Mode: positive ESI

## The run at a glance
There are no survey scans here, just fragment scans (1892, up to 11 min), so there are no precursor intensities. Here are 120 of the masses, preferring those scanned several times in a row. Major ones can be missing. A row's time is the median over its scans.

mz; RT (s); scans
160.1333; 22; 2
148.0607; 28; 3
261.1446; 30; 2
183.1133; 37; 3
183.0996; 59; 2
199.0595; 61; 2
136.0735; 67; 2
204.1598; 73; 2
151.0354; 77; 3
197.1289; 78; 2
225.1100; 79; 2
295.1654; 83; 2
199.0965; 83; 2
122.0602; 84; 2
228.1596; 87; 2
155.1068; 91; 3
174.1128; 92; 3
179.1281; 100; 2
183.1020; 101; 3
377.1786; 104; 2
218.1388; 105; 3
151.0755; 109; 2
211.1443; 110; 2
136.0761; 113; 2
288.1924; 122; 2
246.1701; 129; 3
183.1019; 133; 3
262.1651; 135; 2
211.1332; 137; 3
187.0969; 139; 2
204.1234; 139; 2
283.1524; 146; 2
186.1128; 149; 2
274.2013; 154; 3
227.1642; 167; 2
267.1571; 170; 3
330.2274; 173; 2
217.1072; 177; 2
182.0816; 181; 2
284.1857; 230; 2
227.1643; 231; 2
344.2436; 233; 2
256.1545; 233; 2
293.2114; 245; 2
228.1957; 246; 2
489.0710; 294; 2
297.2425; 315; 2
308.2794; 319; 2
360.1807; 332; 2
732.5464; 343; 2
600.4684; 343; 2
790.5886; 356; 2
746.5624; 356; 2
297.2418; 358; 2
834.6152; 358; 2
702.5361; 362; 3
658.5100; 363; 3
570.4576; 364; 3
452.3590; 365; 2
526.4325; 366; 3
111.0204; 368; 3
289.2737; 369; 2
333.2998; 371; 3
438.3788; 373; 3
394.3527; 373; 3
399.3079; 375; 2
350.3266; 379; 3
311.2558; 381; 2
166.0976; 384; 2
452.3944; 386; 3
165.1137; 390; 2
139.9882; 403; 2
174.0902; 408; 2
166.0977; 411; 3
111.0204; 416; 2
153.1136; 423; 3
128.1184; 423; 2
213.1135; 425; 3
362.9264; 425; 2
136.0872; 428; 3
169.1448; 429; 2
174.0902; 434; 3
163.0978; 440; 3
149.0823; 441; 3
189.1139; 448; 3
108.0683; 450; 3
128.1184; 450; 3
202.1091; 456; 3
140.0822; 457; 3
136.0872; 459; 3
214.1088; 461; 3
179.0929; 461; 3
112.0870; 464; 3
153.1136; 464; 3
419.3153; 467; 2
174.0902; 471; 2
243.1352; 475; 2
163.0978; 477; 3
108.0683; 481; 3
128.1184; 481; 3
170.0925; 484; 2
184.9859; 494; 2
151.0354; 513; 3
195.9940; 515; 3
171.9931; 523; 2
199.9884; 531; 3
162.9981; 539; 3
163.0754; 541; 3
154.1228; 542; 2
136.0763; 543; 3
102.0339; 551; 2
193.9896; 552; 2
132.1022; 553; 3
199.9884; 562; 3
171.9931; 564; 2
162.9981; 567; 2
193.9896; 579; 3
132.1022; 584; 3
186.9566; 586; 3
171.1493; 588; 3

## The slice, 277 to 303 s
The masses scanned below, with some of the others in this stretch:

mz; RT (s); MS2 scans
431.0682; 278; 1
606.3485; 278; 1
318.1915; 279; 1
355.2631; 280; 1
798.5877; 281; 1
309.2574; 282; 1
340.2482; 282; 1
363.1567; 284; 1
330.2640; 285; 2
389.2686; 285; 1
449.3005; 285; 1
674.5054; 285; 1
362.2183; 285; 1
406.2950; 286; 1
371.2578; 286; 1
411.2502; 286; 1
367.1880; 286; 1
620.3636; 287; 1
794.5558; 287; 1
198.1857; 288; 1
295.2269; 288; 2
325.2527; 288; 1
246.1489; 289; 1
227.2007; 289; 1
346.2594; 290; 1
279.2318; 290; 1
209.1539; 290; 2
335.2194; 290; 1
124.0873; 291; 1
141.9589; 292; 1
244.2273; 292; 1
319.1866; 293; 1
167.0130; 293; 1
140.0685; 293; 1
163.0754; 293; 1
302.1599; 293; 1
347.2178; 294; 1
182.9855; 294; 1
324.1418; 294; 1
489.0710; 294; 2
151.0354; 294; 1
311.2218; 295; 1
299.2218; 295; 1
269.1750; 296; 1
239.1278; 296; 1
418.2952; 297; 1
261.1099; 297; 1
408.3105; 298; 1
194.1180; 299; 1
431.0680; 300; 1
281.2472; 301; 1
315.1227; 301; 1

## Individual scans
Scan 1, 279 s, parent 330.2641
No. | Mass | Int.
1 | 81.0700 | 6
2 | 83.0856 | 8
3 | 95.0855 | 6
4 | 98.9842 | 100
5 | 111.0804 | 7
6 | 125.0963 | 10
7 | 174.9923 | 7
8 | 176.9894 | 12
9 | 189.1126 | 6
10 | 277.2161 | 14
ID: Likely formula C18H32O4 ([M+NH4]+, ion C18H36NO4+). Much of the strong signal is not assigned to this ion.

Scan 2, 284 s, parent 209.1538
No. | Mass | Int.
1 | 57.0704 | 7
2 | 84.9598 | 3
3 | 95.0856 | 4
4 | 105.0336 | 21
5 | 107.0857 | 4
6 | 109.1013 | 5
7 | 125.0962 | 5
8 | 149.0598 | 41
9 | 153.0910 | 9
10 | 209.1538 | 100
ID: Ion formula probably C13H21O2+.
Peak formulas, by exact mass:
- 57.0704: C4H9+
- 95.0856: C7H11+
- 105.0336: C7H5O+
- 107.0857: C8H11+
- 109.1013: C8H13+
- 125.0962: C8H13O+ loss of C5H8O
- 153.0910: C9H13O2+ loss of C4H8
- 209.1538: precursor

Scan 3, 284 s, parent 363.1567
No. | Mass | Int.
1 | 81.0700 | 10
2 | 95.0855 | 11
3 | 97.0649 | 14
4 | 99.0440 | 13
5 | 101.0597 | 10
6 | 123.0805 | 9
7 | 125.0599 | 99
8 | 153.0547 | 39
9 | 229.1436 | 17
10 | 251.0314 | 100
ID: Likely formula C16H27O7P ([M+H]+, ion C16H28O7P+). This scan alone may not settle the call.
Peak formulas, by exact mass:
- 81.0700: C6H9+
- 95.0855: C7H11+
- 97.0649: C6H9O+
- 99.0440: C5H7O2+
- 101.0597: C5H9O2+
- 123.0805: C8H11O+
- 125.0599: C7H9O2+
- 153.0547: C8H9O3+
- 229.1436: C12H21O4+
- 251.0314: C8H12O7P+

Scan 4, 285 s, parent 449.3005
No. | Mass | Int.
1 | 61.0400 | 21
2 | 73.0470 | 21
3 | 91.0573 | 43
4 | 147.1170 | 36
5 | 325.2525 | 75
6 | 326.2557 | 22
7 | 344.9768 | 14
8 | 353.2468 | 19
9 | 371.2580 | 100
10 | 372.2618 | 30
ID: Fragments with one fitting formula: 147.1170 C11H15+.

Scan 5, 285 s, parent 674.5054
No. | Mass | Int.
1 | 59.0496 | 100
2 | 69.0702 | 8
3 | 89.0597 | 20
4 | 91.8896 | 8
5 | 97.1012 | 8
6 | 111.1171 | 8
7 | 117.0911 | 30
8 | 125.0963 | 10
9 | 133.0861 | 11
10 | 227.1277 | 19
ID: [M+NH4]+ of C33H68O12, probably PPG (11), CC(O)COC(C)COC(C)COC(C)COC(C)COC(C)COC(C)COC(C)COC(C)COC(C)COC(C)CO. Class: Organooxygen compounds.
Chance of each structure for C33H68O12 [M+NH4]+:
- 0.83 PPG (11), CC(O)COC(C)COC(C)COC(C)COC(C)COC(C)COC(C)COC(C)COC(C)COC(C)COC(C)CO
- 0.17 something else
Peak formulas, by exact mass:
- 59.0496: C3H7O+
- 69.0702: C5H9+
- 89.0597: C4H9O2+
- 97.1012: C7H13+
- 111.1171: C8H15+
- 117.0911: C6H13O2+
- 125.0963: C8H13O+
- 133.0861: C6H13O3+
- 227.1277: C12H19O4+

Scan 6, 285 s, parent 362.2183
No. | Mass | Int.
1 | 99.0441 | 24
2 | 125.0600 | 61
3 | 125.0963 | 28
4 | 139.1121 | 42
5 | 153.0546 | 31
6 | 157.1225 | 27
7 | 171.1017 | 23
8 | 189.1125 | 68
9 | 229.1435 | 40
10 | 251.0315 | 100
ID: Likely formula C17H28O7 ([M+NH4]+, ion C17H32NO7+). This scan alone may not settle the call.
Peak formulas, by exact mass:
- 99.0441: C5H7O2+
- 125.0600: C7H9O2+
- 125.0963: C8H13O+
- 139.1121: C9H15O+
- 153.0546: C8H9O3+
- 157.1225: C9H17O2+
- 171.1017: C9H15O3+
- 189.1125: C9H17O4+
- 229.1435: C12H21O4+

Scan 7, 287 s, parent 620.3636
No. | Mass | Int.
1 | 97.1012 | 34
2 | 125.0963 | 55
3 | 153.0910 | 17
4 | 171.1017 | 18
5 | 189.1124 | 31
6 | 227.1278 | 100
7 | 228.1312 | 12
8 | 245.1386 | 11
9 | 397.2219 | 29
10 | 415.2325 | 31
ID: Ion formula probably C30H54NO12+.
Peak formulas, by exact mass:
- 97.1012: C7H13+
- 125.0963: C8H13O+
- 153.0910: C9H13O2+
- 171.1017: C9H15O3+
- 189.1124: C9H17O4+
- 227.1278: C12H19O4+
- 245.1386: C12H21O5+
- 397.2219: C21H33O7+
- 415.2325: C21H35O8+

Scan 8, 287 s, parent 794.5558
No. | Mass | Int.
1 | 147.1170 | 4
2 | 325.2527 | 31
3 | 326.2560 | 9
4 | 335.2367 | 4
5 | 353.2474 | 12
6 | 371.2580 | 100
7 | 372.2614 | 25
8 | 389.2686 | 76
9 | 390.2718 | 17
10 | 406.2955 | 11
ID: Likely formula C24H36O4 ([2M+NH4]+, ion C48H76NO8+). This ion alone may not settle the call.
Peak formulas, by exact mass:
- 325.2527: C23H33O+
- 353.2474: C24H33O2+
- 371.2580: C24H35O3+
- 389.2686: C24H37O4+
- 406.2955: C24H40NO4+

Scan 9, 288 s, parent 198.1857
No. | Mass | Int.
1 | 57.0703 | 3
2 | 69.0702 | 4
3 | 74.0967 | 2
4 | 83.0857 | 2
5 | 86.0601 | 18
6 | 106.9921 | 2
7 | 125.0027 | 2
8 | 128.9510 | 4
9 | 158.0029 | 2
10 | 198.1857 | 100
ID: Likely formula C12H23NO ([M+H]+, ion C12H24NO+). This scan alone may not settle the call.
Peak formulas, by exact mass:
- 57.0703: C4H9+
- 69.0702: C5H9+
- 74.0967: C4H12N+
- 83.0857: C6H11+
- 86.0601: C4H8NO+
- 198.1857: precursor

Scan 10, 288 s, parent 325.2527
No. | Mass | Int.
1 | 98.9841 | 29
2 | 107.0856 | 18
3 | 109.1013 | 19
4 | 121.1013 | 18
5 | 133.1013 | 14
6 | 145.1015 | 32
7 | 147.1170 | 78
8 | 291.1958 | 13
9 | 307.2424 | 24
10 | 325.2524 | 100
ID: Ion formula probably C23H33O+.
Chance of each structure for C23H32O [M+H]+:
- 0.19 8,18-propano-retinal, CC(C=CC=C(C)C1=CC2=C(CCCC1)CCCC2(C)C)=CC=O
- 0.13 C#CCOCC=C(C)C=CC=C(C)C=CC1=C(C)CCCC1(C)C
- 0.09 CC(C=CC1=C(C)CCCC1(C)C)=CC=CC1=C(C=O)CCCC1
- 0.59 something else
Peak formulas, by exact mass:
- 107.0856: C8H11+
- 109.1013: C8H13+
- 121.1013: C9H13+
- 133.1013: C10H13+
- 145.1015: C11H13+
- 147.1170: C11H15+
- 307.2424: C23H31+ loss of H2O
- 325.2524: precursor

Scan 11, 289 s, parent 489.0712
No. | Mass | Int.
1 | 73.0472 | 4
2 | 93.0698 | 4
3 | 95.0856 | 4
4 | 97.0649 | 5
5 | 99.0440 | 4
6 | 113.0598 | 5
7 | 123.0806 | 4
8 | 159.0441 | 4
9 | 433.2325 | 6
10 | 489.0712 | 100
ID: Ion formula probably C25H19ClNaO7+.
Chance of each structure for C25H19ClO7 [M+Na]+:
- 0.10 COC(=O)CC(c1ccc(O)c(Cl)c1)c1c(O)cc(O)c2c(=O)cc(-c3ccccc3)oc12
- 0.90 something else
Peak formulas, by exact mass:
- 93.0698: C7H9+
- 95.0856: C7H11+
- 97.0649: C6H9O+
- 99.0440: C5H7O2+
- 113.0598: C6H9O2+
- 123.0806: C8H11O+
- 159.0441: C10H7O2+
- 489.0712: precursor

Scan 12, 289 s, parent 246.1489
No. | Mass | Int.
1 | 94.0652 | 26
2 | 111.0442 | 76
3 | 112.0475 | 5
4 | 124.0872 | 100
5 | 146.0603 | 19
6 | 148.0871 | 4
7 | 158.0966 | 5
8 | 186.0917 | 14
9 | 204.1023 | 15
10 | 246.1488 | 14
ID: Likely formula C15H19NO2 ([M+H]+, ion C15H20NO2+). This scan alone may not settle the call.
Peak formulas, by exact mass:
- 94.0652: C6H8N+
- 111.0442: C6H7O2+
- 146.0603: C9H8NO+
- 158.0966: C11H12N+ loss of C4H8O2
- 186.0917: C12H12NO+ loss of C3H8O
- 204.1023: C12H14NO2+ loss of C3H6
- 246.1488: precursor

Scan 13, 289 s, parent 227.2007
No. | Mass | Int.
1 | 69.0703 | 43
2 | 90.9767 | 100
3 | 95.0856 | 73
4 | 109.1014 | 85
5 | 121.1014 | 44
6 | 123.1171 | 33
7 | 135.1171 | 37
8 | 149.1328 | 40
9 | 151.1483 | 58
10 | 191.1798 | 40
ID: Likely formula C14H26O2 ([M+H]+, ion C14H27O2+).
Peak formulas, by exact mass:
- 69.0703: C5H9+
- 95.0856: C7H11+
- 109.1014: C8H13+
- 121.1014: C9H13+
- 123.1171: C9H15+
- 149.1328: C11H17+
- 151.1483: C11H19+ loss of C3H8O2
- 191.1798: C14H23+ loss of 2 H2O

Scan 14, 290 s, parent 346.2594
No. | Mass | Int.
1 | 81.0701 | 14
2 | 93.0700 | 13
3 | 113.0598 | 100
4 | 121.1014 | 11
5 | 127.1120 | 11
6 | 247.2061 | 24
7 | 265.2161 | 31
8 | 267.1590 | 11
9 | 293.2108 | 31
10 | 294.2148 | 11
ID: Ion formula probably C18H36NO5+.
Peak formulas, by exact mass:
- 81.0701: C6H9+
- 93.0700: C7H9+
- 113.0598: C6H9O2+
- 121.1014: C9H13+
- 127.1120: C8H15O+
- 247.2061: C17H27O+
- 265.2161: C17H29O2+
- 293.2108: C18H29O3+ loss of 2 H2O + NH3

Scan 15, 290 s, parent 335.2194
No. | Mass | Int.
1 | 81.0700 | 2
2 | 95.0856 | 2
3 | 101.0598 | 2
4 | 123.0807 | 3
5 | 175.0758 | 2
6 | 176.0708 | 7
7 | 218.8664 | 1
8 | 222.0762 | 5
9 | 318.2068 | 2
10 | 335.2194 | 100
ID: Ion formula probably C18H32NaO4+. This scan alone may not settle the call.

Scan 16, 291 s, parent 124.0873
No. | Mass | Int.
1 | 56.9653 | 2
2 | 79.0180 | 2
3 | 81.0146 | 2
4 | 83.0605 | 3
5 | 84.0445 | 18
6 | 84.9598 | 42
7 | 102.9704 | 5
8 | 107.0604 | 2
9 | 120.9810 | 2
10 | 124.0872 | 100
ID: Ion formula probably C6H10N3+. The call may need more than this one scan.

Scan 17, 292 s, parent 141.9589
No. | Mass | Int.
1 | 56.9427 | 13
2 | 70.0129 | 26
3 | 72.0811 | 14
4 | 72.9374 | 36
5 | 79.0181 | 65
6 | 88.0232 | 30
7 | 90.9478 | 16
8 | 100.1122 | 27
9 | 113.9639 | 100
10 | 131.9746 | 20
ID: Likely iron adduct ion: FeC3H4NO2+.

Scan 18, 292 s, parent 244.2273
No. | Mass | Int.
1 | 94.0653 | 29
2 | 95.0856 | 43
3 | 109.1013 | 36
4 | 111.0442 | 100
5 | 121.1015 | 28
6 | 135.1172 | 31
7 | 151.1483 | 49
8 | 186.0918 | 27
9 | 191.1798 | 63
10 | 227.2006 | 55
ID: Comes out with scan 13, and together they fit one molecule, C14H26O2, as [M+H]+ there and [M+NH4]+ here. That would make the ion C14H30NO2+.
Peak formulas, by exact mass:
- 95.0856: C7H11+
- 109.1013: C8H13+
- 121.1015: C9H13+
- 151.1483: C11H19+
- 191.1798: C14H23+ loss of 2 H2O + NH3
- 227.2006: C14H27O2+ loss of NH3

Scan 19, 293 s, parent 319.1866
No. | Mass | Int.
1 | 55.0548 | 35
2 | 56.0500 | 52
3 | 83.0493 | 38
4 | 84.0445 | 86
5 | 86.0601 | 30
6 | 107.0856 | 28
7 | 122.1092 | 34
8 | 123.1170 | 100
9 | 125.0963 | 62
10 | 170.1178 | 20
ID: Likely formula C14H23NO6 ([M+NH4]+, ion C14H27N2O6+). This ion alone may not settle the call.
Peak formulas, by exact mass:
- 55.0548: C4H7+
- 56.0500: C3H6N+
- 83.0493: C5H7O+
- 84.0445: C4H6NO+
- 86.0601: C4H8NO+
- 107.0856: C8H11+
- 123.1170: C9H15+
- 125.0963: C8H13O+
- 170.1178: C9H16NO2+

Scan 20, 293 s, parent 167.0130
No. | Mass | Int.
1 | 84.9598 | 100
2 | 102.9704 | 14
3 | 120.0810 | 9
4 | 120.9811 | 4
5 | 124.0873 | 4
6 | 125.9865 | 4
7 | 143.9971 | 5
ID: Likely calcium adduct ion: CaC5H7N2O2+.

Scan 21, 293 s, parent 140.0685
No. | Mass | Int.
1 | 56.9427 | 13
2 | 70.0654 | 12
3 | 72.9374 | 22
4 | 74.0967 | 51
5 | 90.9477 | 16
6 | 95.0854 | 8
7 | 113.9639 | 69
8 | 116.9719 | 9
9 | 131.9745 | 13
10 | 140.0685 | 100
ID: Fragments with one fitting formula: 70.0654 C4H8N+. Often a marker: 70.0654 (proline immonium); isomers are possible.

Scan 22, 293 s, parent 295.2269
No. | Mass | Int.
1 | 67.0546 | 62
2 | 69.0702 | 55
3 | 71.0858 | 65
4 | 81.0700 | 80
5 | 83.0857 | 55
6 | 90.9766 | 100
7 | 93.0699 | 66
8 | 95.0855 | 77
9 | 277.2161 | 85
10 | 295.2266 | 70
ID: This mass peaks at the same time as that of scan 1, and the two masses fit one molecule, C18H32O4, as [M+NH4]+ there and [M+H-H2O]+ here. That would make the ion C18H31O3+.
Peak formulas, by exact mass:
- 67.0546: C5H7+
- 69.0702: C5H9+
- 71.0858: C5H11+
- 81.0700: C6H9+
- 83.0857: C6H11+
- 93.0699: C7H9+
- 95.0855: C7H11+
- 277.2161: C18H29O2+ loss of H2O
- 295.2266: precursor

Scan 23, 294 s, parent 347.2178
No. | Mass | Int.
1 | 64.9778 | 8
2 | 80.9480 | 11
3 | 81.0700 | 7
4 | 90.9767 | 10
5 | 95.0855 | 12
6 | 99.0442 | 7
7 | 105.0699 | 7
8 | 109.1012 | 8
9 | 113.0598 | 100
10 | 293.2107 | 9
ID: Ion formula probably C16H31N2O6+.
Chance of each structure for C16H27NO6 [M+NH4]+:
- 0.07 Gabapentin enacarbil, CC(OC(=O)NCC1(CC(=O)O)CCCCC1)OC(=O)C(C)C
- 0.04 C=C(C)C(=O)OCCNC(=O)OC(C)(C)CCCCCC(=O)O
- 0.89 something else
Peak formulas, by exact mass:
- 81.0700: C6H9+
- 95.0855: C7H11+
- 99.0442: C5H7O2+
- 105.0699: C8H9+
- 109.1012: C8H13+
- 113.0598: C6H9O2+

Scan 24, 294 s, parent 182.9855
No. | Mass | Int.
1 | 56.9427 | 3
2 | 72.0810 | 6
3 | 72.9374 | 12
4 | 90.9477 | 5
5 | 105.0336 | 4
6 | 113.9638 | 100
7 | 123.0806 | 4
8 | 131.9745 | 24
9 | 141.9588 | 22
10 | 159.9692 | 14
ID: Likely inorganic or metal-containing ion.

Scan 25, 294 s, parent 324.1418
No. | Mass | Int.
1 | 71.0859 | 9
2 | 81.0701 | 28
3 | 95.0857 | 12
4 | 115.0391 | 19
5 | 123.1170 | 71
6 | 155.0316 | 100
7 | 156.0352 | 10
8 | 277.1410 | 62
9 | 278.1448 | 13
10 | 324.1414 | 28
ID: Appears at about the same time as scan 19, and together they fit one molecule, C14H23NO6, as [M+NH4]+ there and [M+Na]+ here. The ion is then C14H23NNaO6+.
Peak formulas, by exact mass:
- 71.0859: C5H11+
- 81.0701: C6H9+
- 95.0857: C7H11+
- 115.0391: C5H7O3+
- 123.1170: C9H15+
- 155.0316: C5H8NaO4+
- 324.1414: precursor

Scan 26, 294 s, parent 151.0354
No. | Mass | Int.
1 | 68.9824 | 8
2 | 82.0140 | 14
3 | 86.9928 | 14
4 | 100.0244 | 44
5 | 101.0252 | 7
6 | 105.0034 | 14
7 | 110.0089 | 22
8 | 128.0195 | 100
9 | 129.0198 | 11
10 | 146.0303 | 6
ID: Likely magnesium adduct ion: MgC5H7N2O2+.

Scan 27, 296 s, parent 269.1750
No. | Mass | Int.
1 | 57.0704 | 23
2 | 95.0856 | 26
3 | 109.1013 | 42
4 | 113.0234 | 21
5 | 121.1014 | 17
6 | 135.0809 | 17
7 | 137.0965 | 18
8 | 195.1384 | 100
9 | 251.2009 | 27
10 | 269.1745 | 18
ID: Likely formula C15H24O4 ([M+H]+, ion C15H25O4+).
Peak formulas, by exact mass:
- 57.0704: C4H9+
- 95.0856: C7H11+
- 109.1013: C8H13+
- 113.0234: C5H5O3+
- 121.1014: C9H13+
- 135.0809: C9H11O+
- 137.0965: C9H13O+
- 195.1384: C12H19O2+ loss of C3H6O2
- 269.1745: precursor

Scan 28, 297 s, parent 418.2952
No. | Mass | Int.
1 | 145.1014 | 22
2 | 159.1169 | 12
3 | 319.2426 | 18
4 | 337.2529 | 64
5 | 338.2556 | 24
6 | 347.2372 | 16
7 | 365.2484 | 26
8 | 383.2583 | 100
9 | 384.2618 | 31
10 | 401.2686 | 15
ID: Likely formula C25H36O4 ([M+NH4]+, ion C25H40NO4+). Class: Steroids and steroid derivatives.
Peak formulas, by exact mass:
- 145.1014: C11H13+
- 159.1169: C12H15+
- 319.2426: C24H31+
- 337.2529: C24H33O+
- 347.2372: C25H31O+
- 365.2484: C25H33O2+ loss of 2 H2O + NH3
- 383.2583: C25H35O3+ loss of H2O + NH3
- 401.2686: C25H37O4+ loss of NH3

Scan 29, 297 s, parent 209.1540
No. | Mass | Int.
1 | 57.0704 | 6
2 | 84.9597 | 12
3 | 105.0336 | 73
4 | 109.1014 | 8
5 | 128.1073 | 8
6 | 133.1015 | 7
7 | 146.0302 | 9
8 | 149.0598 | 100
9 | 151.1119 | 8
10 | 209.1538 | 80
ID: Ion formula probably C13H21O2+.

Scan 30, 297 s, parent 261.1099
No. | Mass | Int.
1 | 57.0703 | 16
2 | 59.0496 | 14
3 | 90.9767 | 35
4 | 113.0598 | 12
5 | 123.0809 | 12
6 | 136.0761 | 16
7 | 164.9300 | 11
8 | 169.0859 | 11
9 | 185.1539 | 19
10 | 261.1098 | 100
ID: Fragments with one fitting formula: 136.0761 C8H10NO+, 123.0809 C8H11O+, 113.0598 C6H9O2+, 59.0496 C3H7O+, 57.0703 C4H9+. Often a marker: 136.0761 (tyrosine immonium); isomers are possible.

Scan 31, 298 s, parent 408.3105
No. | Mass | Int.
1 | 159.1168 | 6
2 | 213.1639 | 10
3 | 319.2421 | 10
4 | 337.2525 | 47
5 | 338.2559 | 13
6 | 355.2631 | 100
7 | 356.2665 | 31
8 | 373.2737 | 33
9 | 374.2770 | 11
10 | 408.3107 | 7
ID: Tentatively 7alpha-hydroxy-3-oxo-5beta-cholan-24-oate, CC(CCC(=O)O)C1CCC2C3C(O)CC4CC(=O)CCC4(C)C3CCC12C or a related isomer (C24H38O4, [M+NH4]+). Class: Steroids and steroid derivatives.
Peak formulas, by exact mass:
- 159.1168: C12H15+
- 213.1639: C16H21+
- 319.2421: C24H31+
- 337.2525: C24H33O+
- 355.2631: C24H35O2+ loss of 2 H2O + NH3
- 373.2737: C24H37O3+ loss of H2O + NH3
- 408.3107: precursor

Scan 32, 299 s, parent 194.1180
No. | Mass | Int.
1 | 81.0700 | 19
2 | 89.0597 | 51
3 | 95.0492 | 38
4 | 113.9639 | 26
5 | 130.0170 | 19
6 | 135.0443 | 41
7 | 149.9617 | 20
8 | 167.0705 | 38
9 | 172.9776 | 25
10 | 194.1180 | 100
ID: Likely formula C11H15NO2 ([M+H]+, ion C11H16NO2+).

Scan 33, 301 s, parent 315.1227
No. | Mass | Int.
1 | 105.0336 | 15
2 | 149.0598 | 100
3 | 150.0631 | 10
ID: [M+H]+ of C18H18O5, probably Diethylene glycol dibenzoate, O=C(OCCOCCOC(=O)c1ccccc1)c1ccccc1.
Chance of each structure for C18H18O5 [M+H]+:
- 0.84 Diethylene glycol dibenzoate, O=C(OCCOCCOC(=O)c1ccccc1)c1ccccc1
- 0.16 something else
Peak formulas, by exact mass:
- 105.0336: C7H5O+ benzoyl
- 149.0598: C9H9O2+

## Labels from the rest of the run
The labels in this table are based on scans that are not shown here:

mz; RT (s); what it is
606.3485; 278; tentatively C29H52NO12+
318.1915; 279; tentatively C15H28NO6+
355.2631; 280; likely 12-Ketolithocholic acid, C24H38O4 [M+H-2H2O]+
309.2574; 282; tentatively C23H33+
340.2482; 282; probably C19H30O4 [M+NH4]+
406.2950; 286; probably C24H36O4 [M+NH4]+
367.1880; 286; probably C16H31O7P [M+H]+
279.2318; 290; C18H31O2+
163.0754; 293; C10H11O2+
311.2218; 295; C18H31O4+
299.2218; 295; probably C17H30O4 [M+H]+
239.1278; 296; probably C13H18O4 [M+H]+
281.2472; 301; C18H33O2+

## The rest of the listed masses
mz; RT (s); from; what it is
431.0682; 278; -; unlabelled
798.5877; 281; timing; probably [2M+NH4]+ of the molecule that gives 355.2631 (likely 12-Ketolithocholic acid)
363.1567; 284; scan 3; probably C16H27O7P [M+H]+
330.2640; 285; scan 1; probably C18H32O4 [M+NH4]+ (the spectrum may be mixed)
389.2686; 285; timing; probably [M+H]+ of the molecule that gives 406.2950 (C24H36O4)
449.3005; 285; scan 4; unlabelled
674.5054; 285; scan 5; likely PPG (11), C33H68O12 [M+NH4]+, usually a lab contaminant
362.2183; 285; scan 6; probably C17H28O7 [M+NH4]+
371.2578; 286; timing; probably [M+H-H2O]+ of the molecule that gives 406.2950 (C24H36O4)
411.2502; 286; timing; probably [M+Na]+ of the molecule that gives 406.2950 (C24H36O4)
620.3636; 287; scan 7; tentatively C30H54NO12+
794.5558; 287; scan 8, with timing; probably [2M+NH4]+ of the molecule that gives 406.2950 (C24H36O4)
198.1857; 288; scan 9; probably C12H23NO [M+H]+
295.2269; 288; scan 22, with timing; probably [M+H-H2O]+ of the molecule that gives 330.2640 (C18H32O4)
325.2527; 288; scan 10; tentatively C23H33O+
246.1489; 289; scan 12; probably C15H19NO2 [M+H]+
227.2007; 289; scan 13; probably C14H26O2 [M+H]+
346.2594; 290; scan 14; tentatively C18H36NO5+
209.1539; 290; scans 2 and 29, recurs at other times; tentatively C13H21O2+ (perhaps background, or a peak's tail)
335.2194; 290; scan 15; tentatively C18H32NaO4+
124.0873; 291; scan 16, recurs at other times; tentatively C6H10N3+ (perhaps background, or a peak's tail)
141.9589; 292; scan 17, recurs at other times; probably an iron adduct ion (perhaps background, or a peak's tail)
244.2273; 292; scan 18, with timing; probably [M+NH4]+ of the molecule that gives 227.2007 (C14H26O2)
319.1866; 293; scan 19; probably C14H23NO6 [M+NH4]+
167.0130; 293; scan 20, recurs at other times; probably a calcium adduct ion (perhaps background, or a peak's tail)
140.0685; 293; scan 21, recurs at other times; unlabelled (perhaps background, or a peak's tail)
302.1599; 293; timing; probably [M+H]+ of the molecule that gives 319.1866 (C14H23NO6)
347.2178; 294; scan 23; tentatively C16H31N2O6+
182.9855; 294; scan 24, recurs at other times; probably an inorganic or metal-containing ion (perhaps background, or a peak's tail)
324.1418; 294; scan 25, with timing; probably [M+Na]+ of the molecule that gives 319.1866 (C14H23NO6)
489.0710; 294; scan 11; tentatively C25H19ClNaO7+
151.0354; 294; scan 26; probably a magnesium adduct ion
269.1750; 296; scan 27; probably C15H24O4 [M+H]+
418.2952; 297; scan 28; probably C25H36O4 [M+NH4]+
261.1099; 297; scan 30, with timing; probably [M+Na]+ of the molecule that gives 239.1278 (C13H18O4)
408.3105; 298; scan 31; tentatively 7alpha-hydroxy-3-oxo-5beta-cholan-24-oate or an isomer, C24H38O4 [M+NH4]+
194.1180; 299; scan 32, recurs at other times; probably C11H15NO2 [M+H]+ (perhaps background, or a peak's tail)
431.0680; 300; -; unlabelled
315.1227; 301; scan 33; likely Diethylene glycol dibenzoate, C18H18O5 [M+H]+, usually a lab contaminant

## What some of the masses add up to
- At 280 s, 2 masses probably come from one molecule, likely 12-Ketolithocholic acid (C24H38O4): 355.2631 [M+H-2H2O]+ and 798.5877 [2M+NH4]+.
- At 285 s, 2 masses probably come from one molecule, C18H32O4: 330.2640 [M+NH4]+ and 295.2269 [M+H-H2O]+.
- At 286 s, 5 masses probably come from one molecule, C24H36O4: 406.2950 [M+NH4]+, 389.2686 [M+H]+, 411.2502 [M+Na]+, 371.2578 [M+H-H2O]+ and 794.5558 [2M+NH4]+.
- At 289 s, 2 masses probably come from one molecule, C14H26O2: 227.2007 [M+H]+ and 244.2273 [M+NH4]+.
- At 293 s, 3 masses probably come from one molecule, C14H23NO6: 319.1866 [M+NH4]+, 302.1599 [M+H]+ and 324.1418 [M+Na]+.
- At 296 s, 2 masses probably come from one molecule, C13H18O4: 239.1278 [M+H]+ and 261.1099 [M+Na]+.